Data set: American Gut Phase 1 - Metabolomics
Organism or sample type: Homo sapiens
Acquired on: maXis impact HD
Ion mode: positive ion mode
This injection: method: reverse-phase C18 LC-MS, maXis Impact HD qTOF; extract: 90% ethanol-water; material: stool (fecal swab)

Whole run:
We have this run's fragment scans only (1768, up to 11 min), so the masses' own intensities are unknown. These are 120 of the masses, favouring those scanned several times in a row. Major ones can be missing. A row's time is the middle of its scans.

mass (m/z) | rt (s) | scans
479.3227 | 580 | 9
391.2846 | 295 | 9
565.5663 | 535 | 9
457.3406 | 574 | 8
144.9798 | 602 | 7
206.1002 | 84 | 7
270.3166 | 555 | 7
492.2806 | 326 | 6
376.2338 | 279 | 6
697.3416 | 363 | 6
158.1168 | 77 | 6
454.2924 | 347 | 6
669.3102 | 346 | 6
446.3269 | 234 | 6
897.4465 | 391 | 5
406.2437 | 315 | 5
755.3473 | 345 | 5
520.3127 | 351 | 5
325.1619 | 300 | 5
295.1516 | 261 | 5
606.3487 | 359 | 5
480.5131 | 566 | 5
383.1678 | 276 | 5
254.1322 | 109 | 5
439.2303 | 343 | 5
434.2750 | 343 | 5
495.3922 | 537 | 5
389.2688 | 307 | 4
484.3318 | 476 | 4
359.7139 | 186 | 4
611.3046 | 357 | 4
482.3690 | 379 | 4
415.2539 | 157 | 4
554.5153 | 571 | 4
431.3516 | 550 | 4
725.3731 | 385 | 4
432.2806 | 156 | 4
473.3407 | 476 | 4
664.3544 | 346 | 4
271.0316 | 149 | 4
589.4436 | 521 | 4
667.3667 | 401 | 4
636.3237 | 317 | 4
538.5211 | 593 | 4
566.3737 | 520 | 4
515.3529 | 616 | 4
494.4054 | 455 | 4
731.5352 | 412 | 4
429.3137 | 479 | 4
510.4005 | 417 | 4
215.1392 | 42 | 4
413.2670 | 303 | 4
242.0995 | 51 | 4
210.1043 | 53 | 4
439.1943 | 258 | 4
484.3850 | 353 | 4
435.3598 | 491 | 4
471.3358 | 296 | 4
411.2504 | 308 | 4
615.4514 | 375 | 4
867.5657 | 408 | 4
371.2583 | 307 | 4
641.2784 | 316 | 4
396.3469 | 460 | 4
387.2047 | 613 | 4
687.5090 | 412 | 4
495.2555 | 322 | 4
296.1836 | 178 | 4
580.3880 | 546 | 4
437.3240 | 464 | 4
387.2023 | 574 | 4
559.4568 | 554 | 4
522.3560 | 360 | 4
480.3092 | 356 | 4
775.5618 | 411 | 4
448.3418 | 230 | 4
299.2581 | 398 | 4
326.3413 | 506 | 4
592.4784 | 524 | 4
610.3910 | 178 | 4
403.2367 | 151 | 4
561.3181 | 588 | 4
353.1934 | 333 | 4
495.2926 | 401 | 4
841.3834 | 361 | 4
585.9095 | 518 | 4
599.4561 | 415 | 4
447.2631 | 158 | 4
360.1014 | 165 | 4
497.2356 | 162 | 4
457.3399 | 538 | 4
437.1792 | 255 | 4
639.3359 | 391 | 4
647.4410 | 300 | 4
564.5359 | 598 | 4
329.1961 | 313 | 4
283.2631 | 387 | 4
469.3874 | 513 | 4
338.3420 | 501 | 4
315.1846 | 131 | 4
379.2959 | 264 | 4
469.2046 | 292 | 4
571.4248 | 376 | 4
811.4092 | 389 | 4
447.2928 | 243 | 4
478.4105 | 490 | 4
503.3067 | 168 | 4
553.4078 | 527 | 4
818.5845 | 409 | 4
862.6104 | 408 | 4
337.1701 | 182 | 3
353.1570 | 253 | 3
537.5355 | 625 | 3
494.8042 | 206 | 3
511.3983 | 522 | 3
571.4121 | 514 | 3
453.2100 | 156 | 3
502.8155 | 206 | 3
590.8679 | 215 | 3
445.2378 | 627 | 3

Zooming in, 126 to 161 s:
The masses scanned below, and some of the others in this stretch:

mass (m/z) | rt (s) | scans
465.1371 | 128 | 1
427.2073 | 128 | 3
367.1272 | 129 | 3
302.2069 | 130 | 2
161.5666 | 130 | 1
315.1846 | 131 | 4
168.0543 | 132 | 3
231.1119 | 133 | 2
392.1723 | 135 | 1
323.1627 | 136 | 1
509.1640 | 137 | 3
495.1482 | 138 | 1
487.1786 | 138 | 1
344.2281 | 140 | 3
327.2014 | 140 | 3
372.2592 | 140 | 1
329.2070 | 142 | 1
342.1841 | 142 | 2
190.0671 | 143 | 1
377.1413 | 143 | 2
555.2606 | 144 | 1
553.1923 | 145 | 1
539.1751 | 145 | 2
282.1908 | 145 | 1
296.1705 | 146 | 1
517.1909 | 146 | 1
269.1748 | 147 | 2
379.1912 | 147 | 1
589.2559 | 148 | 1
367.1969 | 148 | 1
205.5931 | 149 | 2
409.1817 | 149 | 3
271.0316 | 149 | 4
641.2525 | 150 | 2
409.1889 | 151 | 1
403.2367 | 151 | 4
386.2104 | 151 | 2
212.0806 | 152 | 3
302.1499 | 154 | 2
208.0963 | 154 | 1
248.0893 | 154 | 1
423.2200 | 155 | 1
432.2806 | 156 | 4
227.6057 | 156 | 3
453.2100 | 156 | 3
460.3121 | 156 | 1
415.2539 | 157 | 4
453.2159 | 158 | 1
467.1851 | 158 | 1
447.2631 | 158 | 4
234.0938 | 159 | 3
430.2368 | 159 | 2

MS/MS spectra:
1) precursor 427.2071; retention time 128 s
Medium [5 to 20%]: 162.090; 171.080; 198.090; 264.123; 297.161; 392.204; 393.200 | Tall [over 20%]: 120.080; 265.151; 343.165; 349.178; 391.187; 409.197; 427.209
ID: Losses from the precursor: H2O to 409.197. Low-mass fragments fit 120.080 C8H10N+. Commonly read as 120.080 (phenylalanine immonium), though other structures fit. Formula: undetermined. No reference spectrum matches.

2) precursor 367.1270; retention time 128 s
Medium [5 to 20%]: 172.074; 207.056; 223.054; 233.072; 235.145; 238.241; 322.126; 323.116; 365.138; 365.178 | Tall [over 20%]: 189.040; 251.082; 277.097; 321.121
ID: Ion C18H18F3N2O3+, likely [M+H]+ of C18H17F3N2O3; structure open. A better scan would help confirm this. Estimated probability 0.80.
Annotated peaks:
- 172.074 = C11H10NO+
- 189.040 = C8H6F3NO+•
- 223.054 = C15H8FO+
- 251.082 = C12H12FN2O3+
- 277.097 = C14H14FN2O3+ loss of C4H4F2
- 321.121 = C17H16F3N2O+ loss of CH2O2
Candidates for C18H17F3N2O3 [M+H]+, with the chance of each:
- Ridogrel, O=C(O)CCCCON=C(c1cccnc1)c1cccc(C(F)(F)F)c1, p=0.25
- something else, p=0.75

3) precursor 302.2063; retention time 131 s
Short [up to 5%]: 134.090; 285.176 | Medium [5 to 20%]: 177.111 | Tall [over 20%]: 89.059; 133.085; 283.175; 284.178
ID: Probably not a sample metabolite as such: magnesium adduct ion, MgC16H31O2Na+. Estimated probability 0.53.

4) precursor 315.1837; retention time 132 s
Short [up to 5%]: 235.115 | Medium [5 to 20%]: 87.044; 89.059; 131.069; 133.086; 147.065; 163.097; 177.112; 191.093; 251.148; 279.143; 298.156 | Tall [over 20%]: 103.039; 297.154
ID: Probably not a sample metabolite as such: magnesium adduct ion, MgC15H31O3S+. Estimated probability 0.50.

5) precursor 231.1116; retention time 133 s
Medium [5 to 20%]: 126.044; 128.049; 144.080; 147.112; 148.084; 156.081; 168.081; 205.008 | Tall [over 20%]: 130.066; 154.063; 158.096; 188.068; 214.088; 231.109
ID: Low-mass fragments fit 158.096 C11H12N+, 156.081 C11H10N+, 144.080 C10H10N+, 128.049 C9H6N+. Formula: undetermined. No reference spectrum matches.

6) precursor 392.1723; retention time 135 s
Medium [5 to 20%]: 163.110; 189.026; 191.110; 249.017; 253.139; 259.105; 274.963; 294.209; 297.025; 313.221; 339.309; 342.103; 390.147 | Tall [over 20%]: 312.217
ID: Formula: undetermined. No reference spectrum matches.

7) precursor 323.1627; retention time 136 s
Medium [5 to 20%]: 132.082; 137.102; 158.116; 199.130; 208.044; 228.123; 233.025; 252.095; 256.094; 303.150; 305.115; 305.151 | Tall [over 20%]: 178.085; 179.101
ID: Losses from the precursor: H2O to 305.151. Formula: undetermined. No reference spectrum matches.

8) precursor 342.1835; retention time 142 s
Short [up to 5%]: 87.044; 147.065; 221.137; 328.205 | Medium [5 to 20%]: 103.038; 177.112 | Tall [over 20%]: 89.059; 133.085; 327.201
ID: Probably not a sample metabolite as such: magnesium adduct ion, MgC18H28N3S+. Estimated probability 0.64.

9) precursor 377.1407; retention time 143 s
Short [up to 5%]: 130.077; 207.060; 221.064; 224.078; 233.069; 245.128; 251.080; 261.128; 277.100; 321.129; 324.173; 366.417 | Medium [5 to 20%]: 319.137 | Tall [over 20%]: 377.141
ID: Best ion formula, uncertain: C14H26NaO10+. A better scan would help confirm this. Estimated probability 0.90.
Annotated peaks:
- 221.064 = C8H13O7+
- 319.137 = C14H23O8+
- 377.141 = C14H26NaO10+ (precursor)

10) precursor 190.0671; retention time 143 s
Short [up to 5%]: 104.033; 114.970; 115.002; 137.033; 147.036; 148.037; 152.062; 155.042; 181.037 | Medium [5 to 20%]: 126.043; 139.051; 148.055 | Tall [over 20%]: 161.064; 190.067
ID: Losses from the precursor: C2H2O to 148.055. Formula: undetermined. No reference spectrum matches.

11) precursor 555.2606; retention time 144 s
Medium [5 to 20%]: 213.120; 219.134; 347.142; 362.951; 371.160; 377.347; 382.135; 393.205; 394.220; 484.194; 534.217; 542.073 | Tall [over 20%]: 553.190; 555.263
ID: Best ion formula, uncertain: C22H44NaO14+. This ion alone may not settle the call.

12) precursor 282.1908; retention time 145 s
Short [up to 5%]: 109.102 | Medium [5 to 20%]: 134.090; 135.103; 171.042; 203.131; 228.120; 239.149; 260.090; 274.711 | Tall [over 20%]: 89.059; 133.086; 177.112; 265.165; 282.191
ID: Best ion formula, uncertain: C12H28NO6+. Estimated probability 0.86.
Annotated peaks:
- 89.059 = C4H9O2+
- 135.103 = C9H13N+•
- 239.149 = C10H23O6+ loss of C2H5N
- 282.191 = C12H28NO6+ (precursor)

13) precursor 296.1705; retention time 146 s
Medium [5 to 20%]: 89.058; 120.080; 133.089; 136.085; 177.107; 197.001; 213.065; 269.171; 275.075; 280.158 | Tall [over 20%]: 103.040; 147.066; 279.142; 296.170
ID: Best ion formula, uncertain: C12H26NO7+. A better scan would help confirm this.

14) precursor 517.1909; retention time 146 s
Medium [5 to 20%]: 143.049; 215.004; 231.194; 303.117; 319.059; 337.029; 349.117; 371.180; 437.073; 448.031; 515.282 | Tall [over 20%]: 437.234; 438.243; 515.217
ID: Best ion formula, uncertain: C18H38NaO13S+. This ion alone may not settle the call. Estimated probability 0.63.
Annotated peaks:
- 231.194 = C13H27O3+
- 437.234 = C18H38NaO10+ loss of SO3

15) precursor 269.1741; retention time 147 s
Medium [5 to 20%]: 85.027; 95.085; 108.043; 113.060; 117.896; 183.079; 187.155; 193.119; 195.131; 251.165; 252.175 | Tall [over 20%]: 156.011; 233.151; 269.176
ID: Low-mass fragments fit 95.085 C7H11+, 85.027 C4H5O2+. Formula: undetermined. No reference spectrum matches.

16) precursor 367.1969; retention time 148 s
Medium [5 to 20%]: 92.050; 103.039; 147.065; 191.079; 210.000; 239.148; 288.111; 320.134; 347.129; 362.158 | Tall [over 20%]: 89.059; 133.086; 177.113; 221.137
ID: Best ion formula, uncertain: C16H31O9+. Estimated probability 0.74.
Annotated peaks:
- 89.059 = C4H9O2+
- 103.039 = C4H7O3+
- 147.065 = C6H11O4+
- 221.137 = C10H21O5+
- 239.148 = C10H23O6+

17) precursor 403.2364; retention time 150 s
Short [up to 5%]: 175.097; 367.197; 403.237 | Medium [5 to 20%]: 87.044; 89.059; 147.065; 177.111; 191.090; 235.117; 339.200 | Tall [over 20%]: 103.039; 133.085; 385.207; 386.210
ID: Probably not a sample metabolite as such: magnesium adduct ion, MgC14H36N4O6Na+. Estimated probability 0.73.

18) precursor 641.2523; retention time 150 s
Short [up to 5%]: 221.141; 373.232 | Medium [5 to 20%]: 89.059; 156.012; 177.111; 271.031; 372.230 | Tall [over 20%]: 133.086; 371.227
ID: Low-mass fragments fit 89.059 C4H9O2+. Formula: undetermined. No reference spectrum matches.

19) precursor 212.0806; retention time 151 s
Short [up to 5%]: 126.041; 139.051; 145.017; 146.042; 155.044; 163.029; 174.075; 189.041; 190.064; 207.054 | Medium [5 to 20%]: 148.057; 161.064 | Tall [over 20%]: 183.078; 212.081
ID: Best ion formula, uncertain: C12H10N3O+. A better scan would help confirm this.

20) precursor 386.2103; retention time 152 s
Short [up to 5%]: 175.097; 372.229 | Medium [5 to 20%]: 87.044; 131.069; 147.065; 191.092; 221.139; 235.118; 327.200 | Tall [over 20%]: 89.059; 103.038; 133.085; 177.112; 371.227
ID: Probably not a sample metabolite as such: magnesium adduct ion, MgC13H34N2O9+. A better scan would help confirm this. Estimated probability 0.73.

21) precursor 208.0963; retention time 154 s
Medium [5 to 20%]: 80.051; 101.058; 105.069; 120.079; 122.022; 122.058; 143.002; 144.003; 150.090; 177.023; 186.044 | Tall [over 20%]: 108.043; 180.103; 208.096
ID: Ion C11H14NO3+, likely [M+H]+ of C11H13NO3; structure open.

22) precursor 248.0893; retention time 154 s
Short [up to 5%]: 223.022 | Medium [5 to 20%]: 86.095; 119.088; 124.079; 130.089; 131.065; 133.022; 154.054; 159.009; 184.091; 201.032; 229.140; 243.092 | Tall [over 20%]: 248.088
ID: Best ion formula, uncertain: C11H15NNaO4+. This ion alone may not settle the call.

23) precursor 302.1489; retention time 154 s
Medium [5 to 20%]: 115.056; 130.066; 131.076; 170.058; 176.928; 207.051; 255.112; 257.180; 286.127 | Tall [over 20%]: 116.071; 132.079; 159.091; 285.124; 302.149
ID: [M+H]+ of C16H19N3O3; a weak lead is trp-pro, NC(Cc1c[nH]c2ccccc12)C(=O)N1CCCC1C(=O)O or something close to it. Estimated probability 0.52.
Annotated peaks:
- 116.071 = C5H10NO2+
- 132.079 = C9H10N+
- 159.091 = C10H11N2+
- 255.112 = C15H15N2O2+ loss of CH5NO
- 285.124 = C16H17N2O3+ loss of NH3
- 302.149 = C16H20N3O3+ (precursor)

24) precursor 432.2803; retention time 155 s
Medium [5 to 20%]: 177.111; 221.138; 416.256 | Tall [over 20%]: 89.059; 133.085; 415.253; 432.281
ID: [M+NH4]+ of C18H38O10, probably Nonaethylene glycol, OCCOCCOCCOCCOCCOCCOCCOCCOCCO. Estimated probability 0.87.
Annotated peaks:
- 89.059 = C4H9O2+
- 221.138 = C10H21O5+
- 415.253 = C18H39O10+ loss of NH3
- 432.281 = C18H42NO10+ (precursor)
Candidates for C18H38O10 [M+NH4]+, with the chance of each:
- Nonaethylene glycol, OCCOCCOCCOCCOCCOCCOCCOCCOCCO, p=0.87
- something else, p=0.13

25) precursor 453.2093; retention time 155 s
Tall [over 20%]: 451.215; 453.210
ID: Appears at about the same time as scan 24, and the two masses fit one molecule, C18H38O10, as [M+NH4]+ there and [M+K]+ here. So this ion is probably C18H38KO10+.

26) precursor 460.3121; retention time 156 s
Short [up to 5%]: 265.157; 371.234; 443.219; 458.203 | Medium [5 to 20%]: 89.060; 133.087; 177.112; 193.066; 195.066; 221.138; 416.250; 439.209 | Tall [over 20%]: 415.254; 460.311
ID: Losses from the precursor: C2H7N to 415.254. Low-mass fragments fit 89.060 C4H9O2+. Commonly read as 89.060 (polyethylene glycol unit), though other structures fit. Formula: undetermined. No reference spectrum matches.

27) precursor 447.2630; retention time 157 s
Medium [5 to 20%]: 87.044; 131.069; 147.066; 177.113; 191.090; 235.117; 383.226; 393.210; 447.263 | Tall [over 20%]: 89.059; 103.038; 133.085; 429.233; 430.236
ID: Low-mass fragments fit 103.038 C4H7O3+, 89.059 C4H9O2+, 87.044 C4H7O2+. Commonly read as 89.059 (polyethylene glycol unit), though other structures fit. Formula: undetermined. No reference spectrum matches.

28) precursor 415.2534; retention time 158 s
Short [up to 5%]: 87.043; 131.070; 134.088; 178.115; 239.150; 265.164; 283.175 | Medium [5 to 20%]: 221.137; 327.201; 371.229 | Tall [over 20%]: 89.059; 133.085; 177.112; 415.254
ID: Appears at about the same time as scan 24, and together they fit one molecule, C18H38O10, as [M+NH4]+ there and [M+H]+ here. [M+H]+, C18H38O10, OCCOCCOCCOCCOCCOCCOCCOCCOCCO, Nonaethylene glycol [level 2] Regioisomers cannot be ruled out by MS2.
Annotated peaks:
- 87.043 = C4H7O2+
- 89.059 = C4H9O2+
- 131.070 = C6H11O3+
- 221.137 = C10H21O5+
- 265.164 = C12H25O6+
- 283.175 = C12H27O7+
- 327.201 = C14H31O8+ loss of C4H8O2
- 415.254 = C18H39O10+ (precursor)

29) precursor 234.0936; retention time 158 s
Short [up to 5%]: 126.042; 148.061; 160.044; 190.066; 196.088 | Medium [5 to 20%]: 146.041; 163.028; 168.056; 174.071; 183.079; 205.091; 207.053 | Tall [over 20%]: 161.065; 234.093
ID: Losses from the precursor: C2H4O2 to 174.071. Formula: undetermined. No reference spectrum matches.

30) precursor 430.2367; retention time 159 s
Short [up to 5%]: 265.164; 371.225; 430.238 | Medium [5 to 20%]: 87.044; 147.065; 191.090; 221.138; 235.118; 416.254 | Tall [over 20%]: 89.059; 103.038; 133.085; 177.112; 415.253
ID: Low-mass fragments fit 103.038 C4H7O3+, 89.059 C4H9O2+, 87.044 C4H7O2+. Commonly read as 89.059 (polyethylene glycol unit), though other structures fit. Formula: undetermined. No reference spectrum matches.

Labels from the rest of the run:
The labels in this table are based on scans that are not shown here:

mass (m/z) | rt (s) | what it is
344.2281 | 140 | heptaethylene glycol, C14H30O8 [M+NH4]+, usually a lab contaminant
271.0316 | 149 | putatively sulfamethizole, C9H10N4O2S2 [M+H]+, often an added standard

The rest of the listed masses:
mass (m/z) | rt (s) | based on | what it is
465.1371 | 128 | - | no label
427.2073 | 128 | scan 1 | no label
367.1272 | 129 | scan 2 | probably C18H17F3N2O3 [M+H]+
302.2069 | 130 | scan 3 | probably a magnesium adduct ion
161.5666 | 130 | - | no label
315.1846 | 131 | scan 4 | probably a magnesium adduct ion
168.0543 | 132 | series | likely an ethoxylated polymer, one of a series with steps of C2H4O
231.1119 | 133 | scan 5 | no label
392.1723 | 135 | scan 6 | no label
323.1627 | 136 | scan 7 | no label
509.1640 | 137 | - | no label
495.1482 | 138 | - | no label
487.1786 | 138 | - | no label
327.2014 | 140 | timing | probably [M+H]+ of the molecule that gives 344.2281 (heptaethylene glycol), usually a lab contaminant
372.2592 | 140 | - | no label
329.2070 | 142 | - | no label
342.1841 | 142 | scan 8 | probably a magnesium adduct ion, in a PEG-type series, so probably a contaminant
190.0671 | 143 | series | likely an ethoxylated polymer, one of a series with steps of C2H4O
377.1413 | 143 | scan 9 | tentatively C14H26NaO10+
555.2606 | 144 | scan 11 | tentatively C22H44NaO14+
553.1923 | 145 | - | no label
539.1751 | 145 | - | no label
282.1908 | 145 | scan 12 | tentatively C12H28NO6+
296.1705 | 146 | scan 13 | tentatively C12H26NO7+
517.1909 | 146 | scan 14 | tentatively C18H38NaO13S+
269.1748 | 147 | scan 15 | no label
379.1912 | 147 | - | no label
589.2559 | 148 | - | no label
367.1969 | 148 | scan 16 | tentatively C16H31O9+
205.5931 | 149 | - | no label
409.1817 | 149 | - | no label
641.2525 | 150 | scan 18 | no label
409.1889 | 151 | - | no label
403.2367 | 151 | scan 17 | probably a magnesium adduct ion
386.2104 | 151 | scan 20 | probably a magnesium adduct ion, in a PEG-type series, so probably a contaminant
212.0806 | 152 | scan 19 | tentatively C12H10N3O+
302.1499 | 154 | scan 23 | tentatively trp-pro or an isomer, C16H19N3O3 [M+H]+
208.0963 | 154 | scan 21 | probably C11H13NO3 [M+H]+
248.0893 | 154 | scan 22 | tentatively C11H15NNaO4+
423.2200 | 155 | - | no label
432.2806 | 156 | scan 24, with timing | probably [M+NH4]+ of the molecule that gives 415.2539 (putatively Nonaethylene glycol), usually a lab contaminant
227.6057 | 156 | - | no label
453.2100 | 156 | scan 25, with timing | probably [M+K]+ of the molecule that gives 415.2539 (putatively Nonaethylene glycol), usually a lab contaminant
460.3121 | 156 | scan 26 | no label
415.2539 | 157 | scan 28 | putatively Nonaethylene glycol, C18H38O10 [M+H]+, usually a lab contaminant
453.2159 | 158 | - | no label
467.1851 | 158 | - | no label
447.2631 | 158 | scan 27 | no label
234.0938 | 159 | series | likely an ethoxylated polymer, one of a series with steps of C2H4O
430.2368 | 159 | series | likely an ethoxylated polymer, one of a series with steps of C2H4O

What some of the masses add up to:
- At 140 s, 2 masses probably come from one molecule, heptaethylene glycol (C14H30O8), usually a lab contaminant: 344.2281 [M+NH4]+ and 327.2014 [M+H]+.
- At 157 s, 3 masses probably come from one molecule, putatively Nonaethylene glycol (C18H38O10), usually a lab contaminant: 415.2539 [M+H]+, 432.2806 [M+NH4]+ and 453.2100 [M+K]+.